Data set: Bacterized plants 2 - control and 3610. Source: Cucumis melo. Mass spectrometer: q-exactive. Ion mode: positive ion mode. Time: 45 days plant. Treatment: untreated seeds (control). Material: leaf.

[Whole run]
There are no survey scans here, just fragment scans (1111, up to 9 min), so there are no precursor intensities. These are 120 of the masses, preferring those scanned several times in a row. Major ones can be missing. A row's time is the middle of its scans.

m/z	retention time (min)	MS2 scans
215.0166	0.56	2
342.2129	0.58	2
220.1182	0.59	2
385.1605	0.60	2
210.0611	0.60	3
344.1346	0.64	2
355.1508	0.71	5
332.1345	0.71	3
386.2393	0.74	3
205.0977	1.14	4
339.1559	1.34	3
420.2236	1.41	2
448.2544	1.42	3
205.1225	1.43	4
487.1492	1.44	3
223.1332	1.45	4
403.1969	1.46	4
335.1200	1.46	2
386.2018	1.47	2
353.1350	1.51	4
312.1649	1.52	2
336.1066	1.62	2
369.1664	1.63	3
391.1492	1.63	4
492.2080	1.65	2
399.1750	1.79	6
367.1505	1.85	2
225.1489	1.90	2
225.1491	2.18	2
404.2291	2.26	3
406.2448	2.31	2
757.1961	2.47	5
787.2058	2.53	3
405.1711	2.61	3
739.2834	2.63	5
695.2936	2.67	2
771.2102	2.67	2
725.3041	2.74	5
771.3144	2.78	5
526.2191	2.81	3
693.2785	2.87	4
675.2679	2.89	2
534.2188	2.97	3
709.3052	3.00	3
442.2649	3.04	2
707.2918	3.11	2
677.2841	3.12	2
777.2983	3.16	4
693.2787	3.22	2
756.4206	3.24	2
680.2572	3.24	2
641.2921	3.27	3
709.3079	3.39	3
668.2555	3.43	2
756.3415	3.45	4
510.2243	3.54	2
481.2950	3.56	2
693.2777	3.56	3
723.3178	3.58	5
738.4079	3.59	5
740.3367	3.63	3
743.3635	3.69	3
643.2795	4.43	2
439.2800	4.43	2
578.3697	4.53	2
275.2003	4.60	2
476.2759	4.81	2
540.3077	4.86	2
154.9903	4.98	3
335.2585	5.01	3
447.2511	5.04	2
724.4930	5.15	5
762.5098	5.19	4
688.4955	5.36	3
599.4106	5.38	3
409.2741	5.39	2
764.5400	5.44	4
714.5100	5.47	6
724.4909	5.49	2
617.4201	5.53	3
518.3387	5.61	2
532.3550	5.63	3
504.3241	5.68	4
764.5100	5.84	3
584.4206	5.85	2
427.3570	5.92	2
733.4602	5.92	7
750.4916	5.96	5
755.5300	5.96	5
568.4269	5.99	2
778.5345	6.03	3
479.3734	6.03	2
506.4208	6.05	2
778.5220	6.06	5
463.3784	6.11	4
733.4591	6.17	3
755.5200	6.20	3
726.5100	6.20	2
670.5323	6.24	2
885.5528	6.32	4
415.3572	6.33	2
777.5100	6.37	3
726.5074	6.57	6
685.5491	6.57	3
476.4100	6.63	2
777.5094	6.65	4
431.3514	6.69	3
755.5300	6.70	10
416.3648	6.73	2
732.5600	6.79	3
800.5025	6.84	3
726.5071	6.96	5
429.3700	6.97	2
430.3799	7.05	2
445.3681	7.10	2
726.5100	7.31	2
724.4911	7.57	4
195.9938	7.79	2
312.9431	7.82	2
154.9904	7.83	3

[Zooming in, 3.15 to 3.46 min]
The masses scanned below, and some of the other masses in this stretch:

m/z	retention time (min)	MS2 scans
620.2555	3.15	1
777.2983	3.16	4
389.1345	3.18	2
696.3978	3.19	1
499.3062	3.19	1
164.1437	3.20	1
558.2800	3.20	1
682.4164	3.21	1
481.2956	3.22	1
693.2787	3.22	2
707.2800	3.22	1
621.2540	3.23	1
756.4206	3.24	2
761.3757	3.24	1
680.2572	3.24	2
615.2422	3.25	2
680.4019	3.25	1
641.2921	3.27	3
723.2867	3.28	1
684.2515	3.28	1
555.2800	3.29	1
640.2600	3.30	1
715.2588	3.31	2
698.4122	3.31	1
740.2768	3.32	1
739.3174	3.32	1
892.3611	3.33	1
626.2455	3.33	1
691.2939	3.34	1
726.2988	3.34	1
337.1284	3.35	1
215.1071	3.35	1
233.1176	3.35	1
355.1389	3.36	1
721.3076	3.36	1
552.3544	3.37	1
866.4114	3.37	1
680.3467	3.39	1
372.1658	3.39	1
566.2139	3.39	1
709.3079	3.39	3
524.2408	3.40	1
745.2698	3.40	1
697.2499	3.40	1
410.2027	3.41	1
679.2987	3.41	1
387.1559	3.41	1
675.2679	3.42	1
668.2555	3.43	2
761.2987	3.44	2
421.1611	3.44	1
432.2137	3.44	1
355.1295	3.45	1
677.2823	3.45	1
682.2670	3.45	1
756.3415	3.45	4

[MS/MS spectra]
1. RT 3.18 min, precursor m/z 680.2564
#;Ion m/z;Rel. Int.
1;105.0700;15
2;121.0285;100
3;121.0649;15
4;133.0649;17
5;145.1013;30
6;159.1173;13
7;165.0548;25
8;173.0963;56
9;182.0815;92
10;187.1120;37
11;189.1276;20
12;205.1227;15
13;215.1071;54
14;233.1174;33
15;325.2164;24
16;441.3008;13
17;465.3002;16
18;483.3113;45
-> Formula candidates: C32H42NO15+, score 0.79. Top candidate: [M+NH4]+ of C32H38O15. If C32H42NO15+: assigned ions: 325.2164 C22H29O2+, 233.1174 C14H17O3+, 215.1071 C14H15O2+, 205.1227 C13H17O2+, 189.1276 C13H17O+, 187.1120 C13H15O+, 182.0815 C9H12NO3+, 173.0963 C12H13O+, 165.0548 C9H9O3+, 159.1173 C12H15+, 145.1013 C11H13+, 133.0649 C9H9O+, 121.0649 C8H9O+, 121.0285 C7H5O2+, 105.0700 C8H9+. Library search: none.

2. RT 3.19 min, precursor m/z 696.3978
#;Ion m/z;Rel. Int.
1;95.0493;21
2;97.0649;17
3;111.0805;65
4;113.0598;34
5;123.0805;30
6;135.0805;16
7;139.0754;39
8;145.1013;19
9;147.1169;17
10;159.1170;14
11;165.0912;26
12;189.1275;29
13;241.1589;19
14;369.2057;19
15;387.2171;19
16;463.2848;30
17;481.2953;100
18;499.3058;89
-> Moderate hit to arvenin III, CC(C)(O)C=CC(=O)C(C)(O)C1C(O)CC2(C)C3CC=C4C(CC(OC5OC(CO)C(O)C(O)C5O)C(=O)C4(C)C)C3(C)C(=O)CC12C; C36H54O12 as [M+NH4]+. The formula is firmer than the structure.
Annotated peaks:
- 95.0493: C6H7O+
- 97.0649: C6H9O+
- 111.0805: C7H11O+
- 113.0598: C6H9O2+
- 123.0805: C8H11O+
- 135.0805: C9H11O+
- 139.0754: C8H11O2+
- 145.1013: C11H13+
- 147.1169: C11H15+
- 159.1170: C12H15+
- 189.1275: C13H17O+
- 241.1589: C17H21O+
- 369.2057: C23H29O4+
- 387.2171: C23H31O5+
- 499.3058: C30H43O6+

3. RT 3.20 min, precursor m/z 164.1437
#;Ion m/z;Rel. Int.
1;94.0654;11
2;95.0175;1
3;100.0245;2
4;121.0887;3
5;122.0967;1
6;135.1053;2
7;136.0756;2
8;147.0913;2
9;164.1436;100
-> C11H18N+; most likely C11H17N as [M+H]+. No structure assigned. (p = 0.99).
Annotated peaks:
- 94.0654: C6H8N+ (loss of C5H10)
- 121.0887: C8H11N+•
- 122.0967: C8H12N+ (loss of C3H6)
- 135.1053: C9H13N+•
- 164.1436: C11H18N+ (precursor)

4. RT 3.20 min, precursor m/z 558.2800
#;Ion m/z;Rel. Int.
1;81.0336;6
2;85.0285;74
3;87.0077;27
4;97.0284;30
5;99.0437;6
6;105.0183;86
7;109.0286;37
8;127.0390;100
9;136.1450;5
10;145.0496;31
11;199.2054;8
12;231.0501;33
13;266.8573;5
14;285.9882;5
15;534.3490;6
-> By mass alone: 127.0390 C6H7O3+, 109.0286 C6H5O2+, 105.0183 C3H5O4+, 97.0284 C5H5O2+, 87.0077 C3H3O3+, 85.0285 C4H5O2+, 81.0336 C5H5O+. No confident formula. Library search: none.

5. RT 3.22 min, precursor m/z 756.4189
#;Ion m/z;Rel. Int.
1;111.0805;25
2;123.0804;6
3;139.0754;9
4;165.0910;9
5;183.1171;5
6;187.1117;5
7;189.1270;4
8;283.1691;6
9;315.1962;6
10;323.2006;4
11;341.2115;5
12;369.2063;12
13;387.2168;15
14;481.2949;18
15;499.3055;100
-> C38H62NO14+; most likely C38H58O14 as [M+NH4]+. No structure assigned. (p = 0.72).
Possible structures for C38H58O14 [M+NH4]+ (probability):
- CC(=O)OC(C)(C)C=CC(=O)C(C)(O)C1C(O)CC2(C)C3C(O)C=C4C(CC(OC5OC(CO)C(O)C(O)C5O)C(O)C4(C)C)C3(C)C(=O)CC12C (in silico), p=0.10
- none of these, p=0.90
Annotated peaks:
- 111.0805: C7H11O+
- 123.0804: C8H11O+
- 139.0754: C8H11O2+
- 165.0910: C10H13O2+
- 183.1171: C14H15+
- 187.1117: C13H15O+
- 189.1270: C13H17O+
- 283.1691: C19H23O2+
- 315.1962: C20H27O3+
- 323.2006: C22H27O2+
- 341.2115: C22H29O3+
- 369.2063: C23H29O4+
- 387.2168: C23H31O5+
- 499.3055: C30H43O6+

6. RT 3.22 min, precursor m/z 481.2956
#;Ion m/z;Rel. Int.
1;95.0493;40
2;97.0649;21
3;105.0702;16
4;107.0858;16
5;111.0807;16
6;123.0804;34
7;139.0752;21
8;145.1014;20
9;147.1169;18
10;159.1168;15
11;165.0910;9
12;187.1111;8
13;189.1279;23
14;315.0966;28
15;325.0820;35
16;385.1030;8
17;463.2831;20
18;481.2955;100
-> Composition C30H41O5+; not identified further. (p = 0.97).
Annotated peaks:
- 95.0493: C6H7O+
- 97.0649: C6H9O+
- 105.0702: C8H9+
- 107.0858: C8H11+
- 111.0807: C7H11O+
- 123.0804: C8H11O+
- 139.0752: C8H11O2+
- 145.1014: C11H13+
- 147.1169: C11H15+
- 159.1168: C12H15+
- 165.0910: C10H13O2+
- 187.1111: C13H15O+
- 189.1279: C13H17O+
- 463.2831: C30H39O4+ (loss of H2O)
- 481.2955: C30H41O5+ (precursor)

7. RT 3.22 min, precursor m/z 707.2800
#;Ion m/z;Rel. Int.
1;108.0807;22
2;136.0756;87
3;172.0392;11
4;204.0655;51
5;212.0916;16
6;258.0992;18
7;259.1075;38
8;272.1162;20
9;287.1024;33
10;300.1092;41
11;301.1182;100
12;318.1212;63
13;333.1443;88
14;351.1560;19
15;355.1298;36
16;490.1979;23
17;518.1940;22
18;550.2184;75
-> By mass alone: 136.0756 C8H10NO+, 108.0807 C7H10N+. Possible markers: 136.0756 (tyrosine immonium). No confident formula. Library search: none.

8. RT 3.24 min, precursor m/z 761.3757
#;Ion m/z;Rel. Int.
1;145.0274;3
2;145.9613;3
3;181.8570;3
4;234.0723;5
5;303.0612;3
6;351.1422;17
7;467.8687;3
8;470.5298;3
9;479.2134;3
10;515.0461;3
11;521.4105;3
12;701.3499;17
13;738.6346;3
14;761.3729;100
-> Comes out with scan 5, and the two masses fit one molecule, C38H58O14, as [M+NH4]+ there and [M+Na]+ here. The ion is then C38H58NaO14+.
Annotated peaks:
- 351.1422: C16H24NaO7+
- 479.2134: C21H35O12+
- 701.3499: C36H54NaO12+ (loss of C2H4O2)
- 761.3729: C38H58NaO14+ (precursor)

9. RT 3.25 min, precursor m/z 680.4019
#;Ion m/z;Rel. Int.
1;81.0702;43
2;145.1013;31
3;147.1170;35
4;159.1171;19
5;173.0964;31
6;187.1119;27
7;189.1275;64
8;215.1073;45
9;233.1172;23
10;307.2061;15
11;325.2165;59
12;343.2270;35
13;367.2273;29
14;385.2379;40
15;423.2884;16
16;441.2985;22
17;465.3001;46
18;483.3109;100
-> C36H58NO11+; most likely C36H54O11 as [M+NH4]+. No structure assigned. (p = 0.92).
Annotated peaks:
- 81.0702: C6H9+
- 145.1013: C11H13+
- 147.1170: C11H15+
- 159.1171: C12H15+
- 173.0964: C12H13O+
- 187.1119: C13H15O+
- 189.1275: C13H17O+
- 215.1073: C14H15O2+
- 233.1172: C14H17O3+
- 307.2061: C22H27O+
- 325.2165: C22H29O2+
- 343.2270: C22H31O3+
- 367.2273: C24H31O3+
- 385.2379: C24H33O4+
- 423.2884: C28H39O3+
- 441.2985: C28H41O4+
- 483.3109: C30H43O5+

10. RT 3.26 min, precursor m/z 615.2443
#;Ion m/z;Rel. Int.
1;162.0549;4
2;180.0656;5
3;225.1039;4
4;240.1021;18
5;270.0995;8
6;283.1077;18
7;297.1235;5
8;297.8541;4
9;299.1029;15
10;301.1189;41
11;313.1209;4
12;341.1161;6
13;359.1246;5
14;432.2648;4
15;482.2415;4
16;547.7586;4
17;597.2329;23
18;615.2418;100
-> Tentative composition C30H40NaO12+. Another ion of the same compound would help confirm this.

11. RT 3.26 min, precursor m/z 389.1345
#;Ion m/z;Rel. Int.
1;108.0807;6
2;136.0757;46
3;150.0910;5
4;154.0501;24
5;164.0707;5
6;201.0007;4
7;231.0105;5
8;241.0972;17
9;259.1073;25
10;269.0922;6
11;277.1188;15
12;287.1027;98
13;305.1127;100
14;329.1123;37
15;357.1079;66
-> C19H21N2O7+; most likely C19H20N2O7 as [M+H]+. No structure assigned. (p = 0.96).
Annotated peaks:
- 108.0807: C7H10N+
- 136.0757: C8H10NO+
- 150.0910: C9H12NO+
- 154.0501: C7H8NO3+
- 164.0707: C9H10NO2+
- 241.0972: C14H13N2O2+
- 259.1073: C14H15N2O3+
- 269.0922: C15H13N2O3+
- 277.1188: C14H17N2O4+
- 287.1027: C15H15N2O4+
- 305.1127: C15H17N2O5+ (loss of C4H4O2)
- 329.1123: C17H17N2O5+ (loss of C2H4O2)
- 357.1079: C18H17N2O6+ (loss of CH4O)

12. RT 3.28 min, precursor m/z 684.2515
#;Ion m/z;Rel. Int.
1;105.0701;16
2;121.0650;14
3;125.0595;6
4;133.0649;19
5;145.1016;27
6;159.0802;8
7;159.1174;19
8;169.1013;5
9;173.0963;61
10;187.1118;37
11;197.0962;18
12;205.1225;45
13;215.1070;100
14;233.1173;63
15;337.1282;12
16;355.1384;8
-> Tentative composition C31H42NO16+. (p = 0.66).
Annotated peaks:
- 105.0701: C8H9+
- 121.0650: C8H9O+
- 125.0595: C7H9O2+
- 133.0649: C9H9O+
- 145.1016: C11H13+
- 159.0802: C11H11O+
- 159.1174: C12H15+
- 169.1013: C13H13+
- 173.0963: C12H13O+
- 187.1118: C13H15O+
- 197.0962: C14H13O+
- 205.1225: C13H17O2+
- 215.1070: C14H15O2+
- 233.1173: C14H17O3+
- 337.1282: C17H21O7+
- 355.1384: C17H23O8+

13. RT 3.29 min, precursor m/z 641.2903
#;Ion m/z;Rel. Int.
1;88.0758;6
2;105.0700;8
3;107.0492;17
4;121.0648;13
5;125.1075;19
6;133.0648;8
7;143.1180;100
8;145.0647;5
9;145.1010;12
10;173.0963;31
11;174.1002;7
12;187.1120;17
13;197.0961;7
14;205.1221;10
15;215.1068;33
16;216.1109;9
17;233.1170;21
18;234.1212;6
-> By mass alone: 145.1010 C11H13+, 143.1180 C7H15N2O+, 125.1075 C7H13N2+, 121.0648 C8H9O+, 107.0492 C7H7O+, 105.0700 C8H9+, 88.0758 C4H10NO+. No confident formula. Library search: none.

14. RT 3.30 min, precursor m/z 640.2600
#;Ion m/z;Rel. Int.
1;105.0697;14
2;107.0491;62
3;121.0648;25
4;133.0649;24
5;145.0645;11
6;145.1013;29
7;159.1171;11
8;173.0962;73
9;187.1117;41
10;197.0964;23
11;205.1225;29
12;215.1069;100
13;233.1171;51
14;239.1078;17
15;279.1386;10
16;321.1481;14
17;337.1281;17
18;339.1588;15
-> C30H42NO14+; most likely C30H38O14 as [M+NH4]+. No structure assigned. (p = 0.81).
Annotated peaks:
- 105.0697: C8H9+
- 107.0491: C7H7O+
- 121.0648: C8H9O+
- 133.0649: C9H9O+
- 145.0645: C10H9O+
- 145.1013: C11H13+
- 159.1171: C12H15+
- 173.0962: C12H13O+
- 187.1117: C13H15O+
- 197.0964: C14H13O+
- 205.1225: C13H17O2+
- 215.1069: C14H15O2+
- 233.1171: C14H17O3+
- 239.1078: C16H15O2+
- 279.1386: C19H19O2+
- 321.1481: C21H21O3+
- 337.1281: C17H21O7+
- 339.1588: C21H23O4+

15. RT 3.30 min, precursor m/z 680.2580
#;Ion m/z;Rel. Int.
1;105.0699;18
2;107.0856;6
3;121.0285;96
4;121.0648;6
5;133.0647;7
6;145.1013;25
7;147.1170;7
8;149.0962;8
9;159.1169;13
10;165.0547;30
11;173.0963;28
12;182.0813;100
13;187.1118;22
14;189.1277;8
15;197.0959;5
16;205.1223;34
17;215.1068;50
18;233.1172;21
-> By mass alone: 159.1169 C12H15+, 149.0962 C10H13O+, 147.1170 C11H15+, 145.1013 C11H13+, 121.0648 C8H9O+, 107.0856 C8H11+, 105.0699 C8H9+. Formula candidates: C32H42NO15+, score 0.21. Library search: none.

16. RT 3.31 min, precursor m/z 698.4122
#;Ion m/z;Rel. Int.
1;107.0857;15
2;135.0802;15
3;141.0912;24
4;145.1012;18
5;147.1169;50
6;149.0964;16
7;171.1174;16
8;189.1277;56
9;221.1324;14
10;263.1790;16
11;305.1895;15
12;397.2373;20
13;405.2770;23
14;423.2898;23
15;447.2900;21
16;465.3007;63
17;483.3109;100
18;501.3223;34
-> Composition C36H60NO12+; not identified further. (p = 0.99).
Annotated peaks:
- 107.0857: C8H11+
- 135.0802: C9H11O+
- 141.0912: C8H13O2+
- 145.1012: C11H13+
- 147.1169: C11H15+
- 149.0964: C10H13O+
- 171.1174: C13H15+
- 189.1277: C13H17O+
- 221.1324: C17H17+
- 263.1790: C20H23+
- 305.1895: C22H25O+
- 501.3223: C30H45O6+

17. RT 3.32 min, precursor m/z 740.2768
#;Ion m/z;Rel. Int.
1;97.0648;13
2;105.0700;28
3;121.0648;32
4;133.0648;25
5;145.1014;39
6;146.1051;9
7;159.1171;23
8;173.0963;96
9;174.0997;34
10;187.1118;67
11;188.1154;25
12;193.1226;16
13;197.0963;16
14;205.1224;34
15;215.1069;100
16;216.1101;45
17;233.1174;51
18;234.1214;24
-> By mass alone: 159.1171 C12H15+, 145.1014 C11H13+, 121.0648 C8H9O+, 105.0700 C8H9+, 97.0648 C6H9O+. No confident formula. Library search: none.

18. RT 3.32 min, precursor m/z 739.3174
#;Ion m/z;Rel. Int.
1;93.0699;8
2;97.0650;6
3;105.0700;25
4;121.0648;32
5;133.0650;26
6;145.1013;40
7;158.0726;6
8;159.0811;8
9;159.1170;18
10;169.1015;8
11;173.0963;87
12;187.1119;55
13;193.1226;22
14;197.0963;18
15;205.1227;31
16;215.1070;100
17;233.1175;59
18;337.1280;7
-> Tentative composition C36H51O16+. Another ion of the same compound would help confirm this. (p = 0.88).
Annotated peaks:
- 93.0699: C7H9+
- 97.0650: C6H9O+
- 105.0700: C8H9+
- 121.0648: C8H9O+
- 133.0650: C9H9O+
- 145.1013: C11H13+
- 159.0811: C11H11O+
- 159.1170: C12H15+
- 169.1015: C13H13+
- 173.0963: C12H13O+
- 187.1119: C13H15O+
- 193.1226: C12H17O2+
- 197.0963: C14H13O+
- 205.1227: C13H17O2+
- 215.1070: C14H15O2+
- 233.1175: C14H17O3+
- 337.1280: C17H21O7+

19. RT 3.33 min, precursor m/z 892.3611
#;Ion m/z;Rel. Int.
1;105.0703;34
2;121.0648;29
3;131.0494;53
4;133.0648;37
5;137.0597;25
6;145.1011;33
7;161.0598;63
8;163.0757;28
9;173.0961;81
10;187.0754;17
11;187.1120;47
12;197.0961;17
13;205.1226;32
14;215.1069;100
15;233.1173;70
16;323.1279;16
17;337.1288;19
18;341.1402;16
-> Tentative composition C43H58NO19+. (p = 0.81).
Annotated peaks:
- 105.0703: C8H9+
- 121.0648: C8H9O+
- 131.0494: C9H7O+
- 133.0648: C9H9O+
- 137.0597: C8H9O2+
- 145.1011: C11H13+
- 161.0598: C10H9O2+
- 163.0757: C10H11O2+
- 173.0961: C12H13O+
- 187.0754: C12H11O2+
- 187.1120: C13H15O+
- 197.0961: C14H13O+
- 205.1226: C13H17O2+
- 215.1069: C14H15O2+
- 233.1173: C14H17O3+
- 323.1279: C20H19O4+
- 337.1288: C17H21O7+
- 341.1402: C23H19NO2+•

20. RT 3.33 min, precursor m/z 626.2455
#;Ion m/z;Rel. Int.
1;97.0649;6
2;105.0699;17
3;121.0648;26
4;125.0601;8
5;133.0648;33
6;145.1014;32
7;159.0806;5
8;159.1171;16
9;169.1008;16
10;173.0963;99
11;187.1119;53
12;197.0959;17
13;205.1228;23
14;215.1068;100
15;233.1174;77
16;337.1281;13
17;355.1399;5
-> Tentative composition C29H40NO14+. (p = 0.69).
Annotated peaks:
- 97.0649: C6H9O+
- 105.0699: C8H9+
- 121.0648: C8H9O+
- 125.0601: C7H9O2+
- 133.0648: C9H9O+
- 145.1014: C11H13+
- 159.0806: C11H11O+
- 159.1171: C12H15+
- 169.1008: C13H13+
- 173.0963: C12H13O+
- 187.1119: C13H15O+
- 197.0959: C14H13O+
- 205.1228: C13H17O2+
- 215.1068: C14H15O2+
- 233.1174: C14H17O3+
- 337.1281: C17H21O7+
- 355.1399: C17H23O8+

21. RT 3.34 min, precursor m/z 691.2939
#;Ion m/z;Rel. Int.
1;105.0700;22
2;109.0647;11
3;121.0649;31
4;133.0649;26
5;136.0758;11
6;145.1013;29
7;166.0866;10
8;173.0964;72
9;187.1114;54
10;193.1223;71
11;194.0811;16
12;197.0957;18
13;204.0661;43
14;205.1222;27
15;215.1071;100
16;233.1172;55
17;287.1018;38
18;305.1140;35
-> By mass alone: 145.1013 C11H13+, 136.0758 C8H10NO+, 121.0649 C8H9O+, 109.0647 C7H9O+, 105.0700 C8H9+. Formula candidates: C30H47N2O16+, score 0.25. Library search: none.

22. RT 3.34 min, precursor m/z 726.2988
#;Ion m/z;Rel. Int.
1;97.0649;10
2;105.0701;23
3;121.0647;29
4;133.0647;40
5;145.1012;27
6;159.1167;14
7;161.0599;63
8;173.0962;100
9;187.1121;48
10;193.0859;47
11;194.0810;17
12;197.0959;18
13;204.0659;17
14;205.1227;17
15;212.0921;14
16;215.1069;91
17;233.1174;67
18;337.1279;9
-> Formula candidates: C34H48NO16+, score 0.76. Top candidate: [M+NH4]+ of C34H44O16. If C34H48NO16+: peaks explained: 337.1279 C17H21O7+, 233.1174 C14H17O3+, 215.1069 C14H15O2+, 212.0921 C10H14NO4+, 205.1227 C13H17O2+, 204.0659 C11H10NO3+, 197.0959 C14H13O+, 194.0810 C10H12NO3+, 193.0859 C11H13O3+, 187.1121 C13H15O+, 173.0962 C12H13O+, 161.0599 C10H9O2+, 159.1167 C12H15+, 145.1012 C11H13+, 133.0647 C9H9O+, 121.0647 C8H9O+, 105.0701 C8H9+, 97.0649 C6H9O+. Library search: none.

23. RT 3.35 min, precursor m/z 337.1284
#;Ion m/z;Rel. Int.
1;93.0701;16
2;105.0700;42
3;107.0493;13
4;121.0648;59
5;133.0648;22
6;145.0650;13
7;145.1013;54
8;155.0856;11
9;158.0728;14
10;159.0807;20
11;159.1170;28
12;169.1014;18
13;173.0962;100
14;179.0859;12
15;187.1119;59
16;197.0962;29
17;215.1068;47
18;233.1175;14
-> Composition C17H21O7+; not identified further. (p = 1.00).
Annotated peaks:
- 93.0701: C7H9+
- 105.0700: C8H9+
- 107.0493: C7H7O+
- 121.0648: C8H9O+
- 133.0648: C9H9O+
- 145.0650: C10H9O+
- 145.1013: C11H13+
- 155.0856: C12H11+
- 158.0728: C11H10O+•
- 159.0807: C11H11O+
- 159.1170: C12H15+
- 169.1014: C13H13+
- 173.0962: C12H13O+
- 179.0859: C14H11+
- 187.1119: C13H15O+
- 197.0962: C14H13O+
- 215.1068: C14H15O2+
- 233.1175: C14H17O3+

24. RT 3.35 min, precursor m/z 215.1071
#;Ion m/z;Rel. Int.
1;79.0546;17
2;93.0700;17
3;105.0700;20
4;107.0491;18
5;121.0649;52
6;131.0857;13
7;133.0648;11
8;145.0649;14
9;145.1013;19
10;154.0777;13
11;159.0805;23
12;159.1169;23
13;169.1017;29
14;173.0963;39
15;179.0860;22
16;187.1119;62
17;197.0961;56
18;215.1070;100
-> Composition C14H15O2+; not identified further. (p = 1.00).
Annotated peaks:
- 79.0546: C6H7+
- 93.0700: C7H9+
- 105.0700: C8H9+
- 107.0491: C7H7O+
- 121.0649: C8H9O+ (loss of C6H6O)
- 131.0857: C10H11+ (loss of C4H4O2)
- 133.0648: C9H9O+ (loss of C5H6O)
- 145.0649: C10H9O+ (loss of C4H6O)
- 145.1013: C11H13+ (loss of C3H2O2)
- 154.0777: C12H10+•
- 159.0805: C11H11O+ (loss of C3H4O)
- 159.1169: C12H15+ (loss of C2O2)
- 169.1017: C13H13+ (loss of CH2O2)
- 173.0963: C12H13O+ (loss of C2H2O)
- 179.0860: C14H11+ (loss of 2 H2O)
- 187.1119: C13H15O+ (loss of CO)
- 197.0961: C14H13O+ (loss of H2O)
- 215.1070: C14H15O2+ (precursor)

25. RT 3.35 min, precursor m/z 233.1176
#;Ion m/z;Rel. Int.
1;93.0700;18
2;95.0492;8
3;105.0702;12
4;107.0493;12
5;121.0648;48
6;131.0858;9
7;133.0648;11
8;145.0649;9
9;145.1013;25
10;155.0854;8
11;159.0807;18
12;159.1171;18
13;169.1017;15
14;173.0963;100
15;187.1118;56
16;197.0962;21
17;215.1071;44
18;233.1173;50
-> Composition C14H17O3+; not identified further. (p = 1.00).
Annotated peaks:
- 93.0700: C7H9+
- 95.0492: C6H7O+
- 105.0702: C8H9+
- 107.0493: C7H7O+
- 121.0648: C8H9O+
- 131.0858: C10H11+
- 133.0648: C9H9O+
- 145.0649: C10H9O+ (loss of C4H8O2)
- 145.1013: C11H13+ (loss of C3H4O3)
- 155.0854: C12H11+ (loss of C2H6O3)
- 159.0807: C11H11O+ (loss of C3H6O2)
- 159.1171: C12H15+ (loss of C2H2O3)
- 169.1017: C13H13+ (loss of CH2O2 + H2O)
- 173.0963: C12H13O+ (loss of C2H4O2)
- 187.1118: C13H15O+ (loss of CH2O2)
- 197.0962: C14H13O+ (loss of 2 H2O)
- 215.1071: C14H15O2+ (loss of H2O)
- 233.1173: C14H17O3+ (precursor)

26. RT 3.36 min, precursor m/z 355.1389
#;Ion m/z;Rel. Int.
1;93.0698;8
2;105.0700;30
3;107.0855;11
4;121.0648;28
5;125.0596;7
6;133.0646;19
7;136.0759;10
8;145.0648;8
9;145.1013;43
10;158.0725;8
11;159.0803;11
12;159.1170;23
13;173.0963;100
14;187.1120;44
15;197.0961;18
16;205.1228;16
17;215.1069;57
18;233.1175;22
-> C17H23O8+; most likely C17H22O8 as [M+H]+. No structure assigned. (p = 0.86).
Annotated peaks:
- 93.0698: C7H9+
- 105.0700: C8H9+
- 107.0855: C8H11+
- 121.0648: C8H9O+
- 125.0596: C7H9O2+
- 133.0646: C9H9O+
- 145.0648: C10H9O+
- 145.1013: C11H13+
- 159.0803: C11H11O+
- 159.1170: C12H15+
- 173.0963: C12H13O+
- 187.1120: C13H15O+
- 197.0961: C14H13O+
- 205.1228: C13H17O2+
- 215.1069: C14H15O2+
- 233.1175: C14H17O3+

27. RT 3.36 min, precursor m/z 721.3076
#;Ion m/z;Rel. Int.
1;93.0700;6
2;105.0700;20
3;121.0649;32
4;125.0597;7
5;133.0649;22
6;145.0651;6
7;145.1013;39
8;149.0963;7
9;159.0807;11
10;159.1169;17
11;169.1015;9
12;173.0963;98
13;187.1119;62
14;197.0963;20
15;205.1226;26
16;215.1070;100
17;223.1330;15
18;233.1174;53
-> Formula candidates: C36H49O15+, score 0.81. Top candidate: [M+H]+ of C36H48O15. If C36H49O15+: assigned ions: 233.1174 C14H17O3+, 223.1330 C13H19O3+, 215.1070 C14H15O2+, 205.1226 C13H17O2+, 197.0963 C14H13O+, 187.1119 C13H15O+, 173.0963 C12H13O+, 169.1015 C13H13+, 159.1169 C12H15+, 159.0807 C11H11O+, 149.0963 C10H13O+, 145.1013 C11H13+, 145.0651 C10H9O+, 133.0649 C9H9O+, 125.0597 C7H9O2+, 121.0649 C8H9O+, 105.0700 C8H9+, 93.0700 C7H9+. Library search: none.

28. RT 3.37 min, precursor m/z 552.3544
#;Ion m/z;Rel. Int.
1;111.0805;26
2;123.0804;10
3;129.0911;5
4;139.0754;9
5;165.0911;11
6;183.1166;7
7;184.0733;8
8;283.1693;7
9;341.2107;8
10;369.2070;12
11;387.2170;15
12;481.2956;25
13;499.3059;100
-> C30H50NO8+; most likely C30H46O8 as [M+NH4]+. No structure assigned. (p = 0.90).
Annotated peaks:
- 111.0805: C7H11O+
- 123.0804: C8H11O+
- 129.0911: C7H13O2+
- 139.0754: C8H11O2+
- 165.0911: C10H13O2+
- 183.1166: C14H15+
- 283.1693: C19H23O2+
- 481.2956: C30H41O5+
- 499.3059: C30H43O6+ (loss of 2 H2O + NH3)

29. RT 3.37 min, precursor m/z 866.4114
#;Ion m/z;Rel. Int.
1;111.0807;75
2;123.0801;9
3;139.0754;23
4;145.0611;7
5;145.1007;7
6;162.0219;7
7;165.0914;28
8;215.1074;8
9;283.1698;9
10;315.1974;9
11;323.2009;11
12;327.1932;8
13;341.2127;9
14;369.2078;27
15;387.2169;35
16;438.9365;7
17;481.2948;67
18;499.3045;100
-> Tentative composition C42H64N3O14S+. (p = 0.61).
Possible structures for C42H63N3O14S [M+H]+ (probability):
- CC(=O)OC(C)(C)C(CC(=O)C(C)(O)C1C(O)CC2(C)C3CC=C4C(CC(O)C(=O)C4(C)C)C3(C)C(=O)CC12C)SCC(NC(=O)CCC(N)C(=O)O)C(=O)NCC(=O)O (in silico), p=0.15
- none of these, p=0.85
Annotated peaks:
- 111.0807: C7H11O+
- 123.0801: C8H11O+
- 139.0754: C8H11O2+
- 145.0611: C5H9N2O3+
- 145.1007: C11H13+
- 162.0219: C5H8NO3S+
- 165.0914: C10H13O2+
- 215.1074: C14H15O2+
- 341.2127: C22H29O3+

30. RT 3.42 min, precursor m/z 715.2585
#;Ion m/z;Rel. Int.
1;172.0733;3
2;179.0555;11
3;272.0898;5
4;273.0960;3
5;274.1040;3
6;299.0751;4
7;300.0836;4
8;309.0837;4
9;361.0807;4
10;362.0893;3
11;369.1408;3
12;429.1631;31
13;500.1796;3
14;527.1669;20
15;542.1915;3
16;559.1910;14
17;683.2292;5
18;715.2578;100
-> Tentative composition C35H40N4NaO11+. (p = 0.50).
Annotated peaks:
- 172.0733: C9H11NNaO+
- 272.0898: C13H15NNaO4+
- 362.0893: C21H13N3NaO2+
- 500.1796: C26H27N3NaO6+
- 715.2578: C35H40N4NaO11+ (precursor)

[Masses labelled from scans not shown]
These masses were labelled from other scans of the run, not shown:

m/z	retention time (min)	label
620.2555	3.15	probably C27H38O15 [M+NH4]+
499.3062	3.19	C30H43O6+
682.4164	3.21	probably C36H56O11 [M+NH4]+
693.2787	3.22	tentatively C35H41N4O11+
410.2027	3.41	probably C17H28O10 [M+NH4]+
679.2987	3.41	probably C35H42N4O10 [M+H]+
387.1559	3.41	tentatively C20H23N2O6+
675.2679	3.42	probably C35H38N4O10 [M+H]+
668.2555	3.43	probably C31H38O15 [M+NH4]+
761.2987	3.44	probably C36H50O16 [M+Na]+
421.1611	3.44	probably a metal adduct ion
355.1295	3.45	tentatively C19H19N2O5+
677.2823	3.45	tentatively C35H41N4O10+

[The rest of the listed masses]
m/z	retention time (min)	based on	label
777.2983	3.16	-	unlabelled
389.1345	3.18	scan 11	probably C19H20N2O7 [M+H]+
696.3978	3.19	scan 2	tentatively arvenin III or an isomer, C36H54O12 [M+NH4]+
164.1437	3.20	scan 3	probably C11H17N [M+H]+
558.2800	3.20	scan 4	unlabelled
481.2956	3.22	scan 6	C30H41O5+
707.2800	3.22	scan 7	unlabelled
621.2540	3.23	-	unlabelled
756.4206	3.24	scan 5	probably C38H58O14 [M+NH4]+
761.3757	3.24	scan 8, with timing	probably [M+Na]+ of the molecule that gives 756.4206 (C38H58O14)
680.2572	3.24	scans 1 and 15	unlabelled
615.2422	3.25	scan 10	tentatively C30H40NaO12+
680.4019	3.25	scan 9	probably C36H54O11 [M+NH4]+
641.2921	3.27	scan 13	unlabelled
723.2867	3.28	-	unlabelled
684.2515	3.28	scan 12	tentatively C31H42NO16+
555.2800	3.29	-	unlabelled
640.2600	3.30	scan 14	probably C30H38O14 [M+NH4]+
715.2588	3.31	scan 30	tentatively C35H40N4NaO11+
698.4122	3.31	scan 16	C36H60NO12+
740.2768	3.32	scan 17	unlabelled
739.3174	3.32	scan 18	tentatively C36H51O16+
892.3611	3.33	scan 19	tentatively C43H58NO19+
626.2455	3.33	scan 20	tentatively C29H40NO14+
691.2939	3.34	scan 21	unlabelled
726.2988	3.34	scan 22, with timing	probably [2M+NH4]+ of the molecule that gives 355.1389 (C17H22O8)
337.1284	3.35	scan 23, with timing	probably [M+H-H2O]+ of the molecule that gives 355.1389 (C17H22O8)
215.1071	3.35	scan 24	C14H15O2+
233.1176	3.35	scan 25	C14H17O3+
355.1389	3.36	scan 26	probably C17H22O8 [M+H]+
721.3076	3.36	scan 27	unlabelled
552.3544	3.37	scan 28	probably C30H46O8 [M+NH4]+
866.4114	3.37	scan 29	tentatively C42H64N3O14S+
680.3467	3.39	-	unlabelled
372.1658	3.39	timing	probably [M+NH4]+ of the molecule that gives 355.1389 (C17H22O8)
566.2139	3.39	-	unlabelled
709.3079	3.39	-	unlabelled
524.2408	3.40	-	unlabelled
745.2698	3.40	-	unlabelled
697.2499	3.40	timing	probably [M+Na]+ of the molecule that gives 675.2679 (C35H38N4O10)
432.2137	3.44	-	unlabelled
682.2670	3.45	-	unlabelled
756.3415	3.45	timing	probably [M+NH4]+ of the molecule that gives 761.2987 (C36H50O16)

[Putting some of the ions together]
- At 3.24 min, 2 masses probably come from one molecule, C38H58O14: 756.4206 [M+NH4]+ and 761.3757 [M+Na]+.
- At 3.36 min, 4 masses probably come from one molecule, C17H22O8: 355.1389 [M+H]+, 372.1658 [M+NH4]+, 337.1284 [M+H-H2O]+ and 726.2988 [2M+NH4]+.
- At 3.42 min, 2 masses probably come from one molecule, C35H38N4O10: 675.2679 [M+H]+ and 697.2499 [M+Na]+.
- At 3.44 min, 2 masses probably come from one molecule, C36H50O16: 761.2987 [M+Na]+ and 756.3415 [M+NH4]+.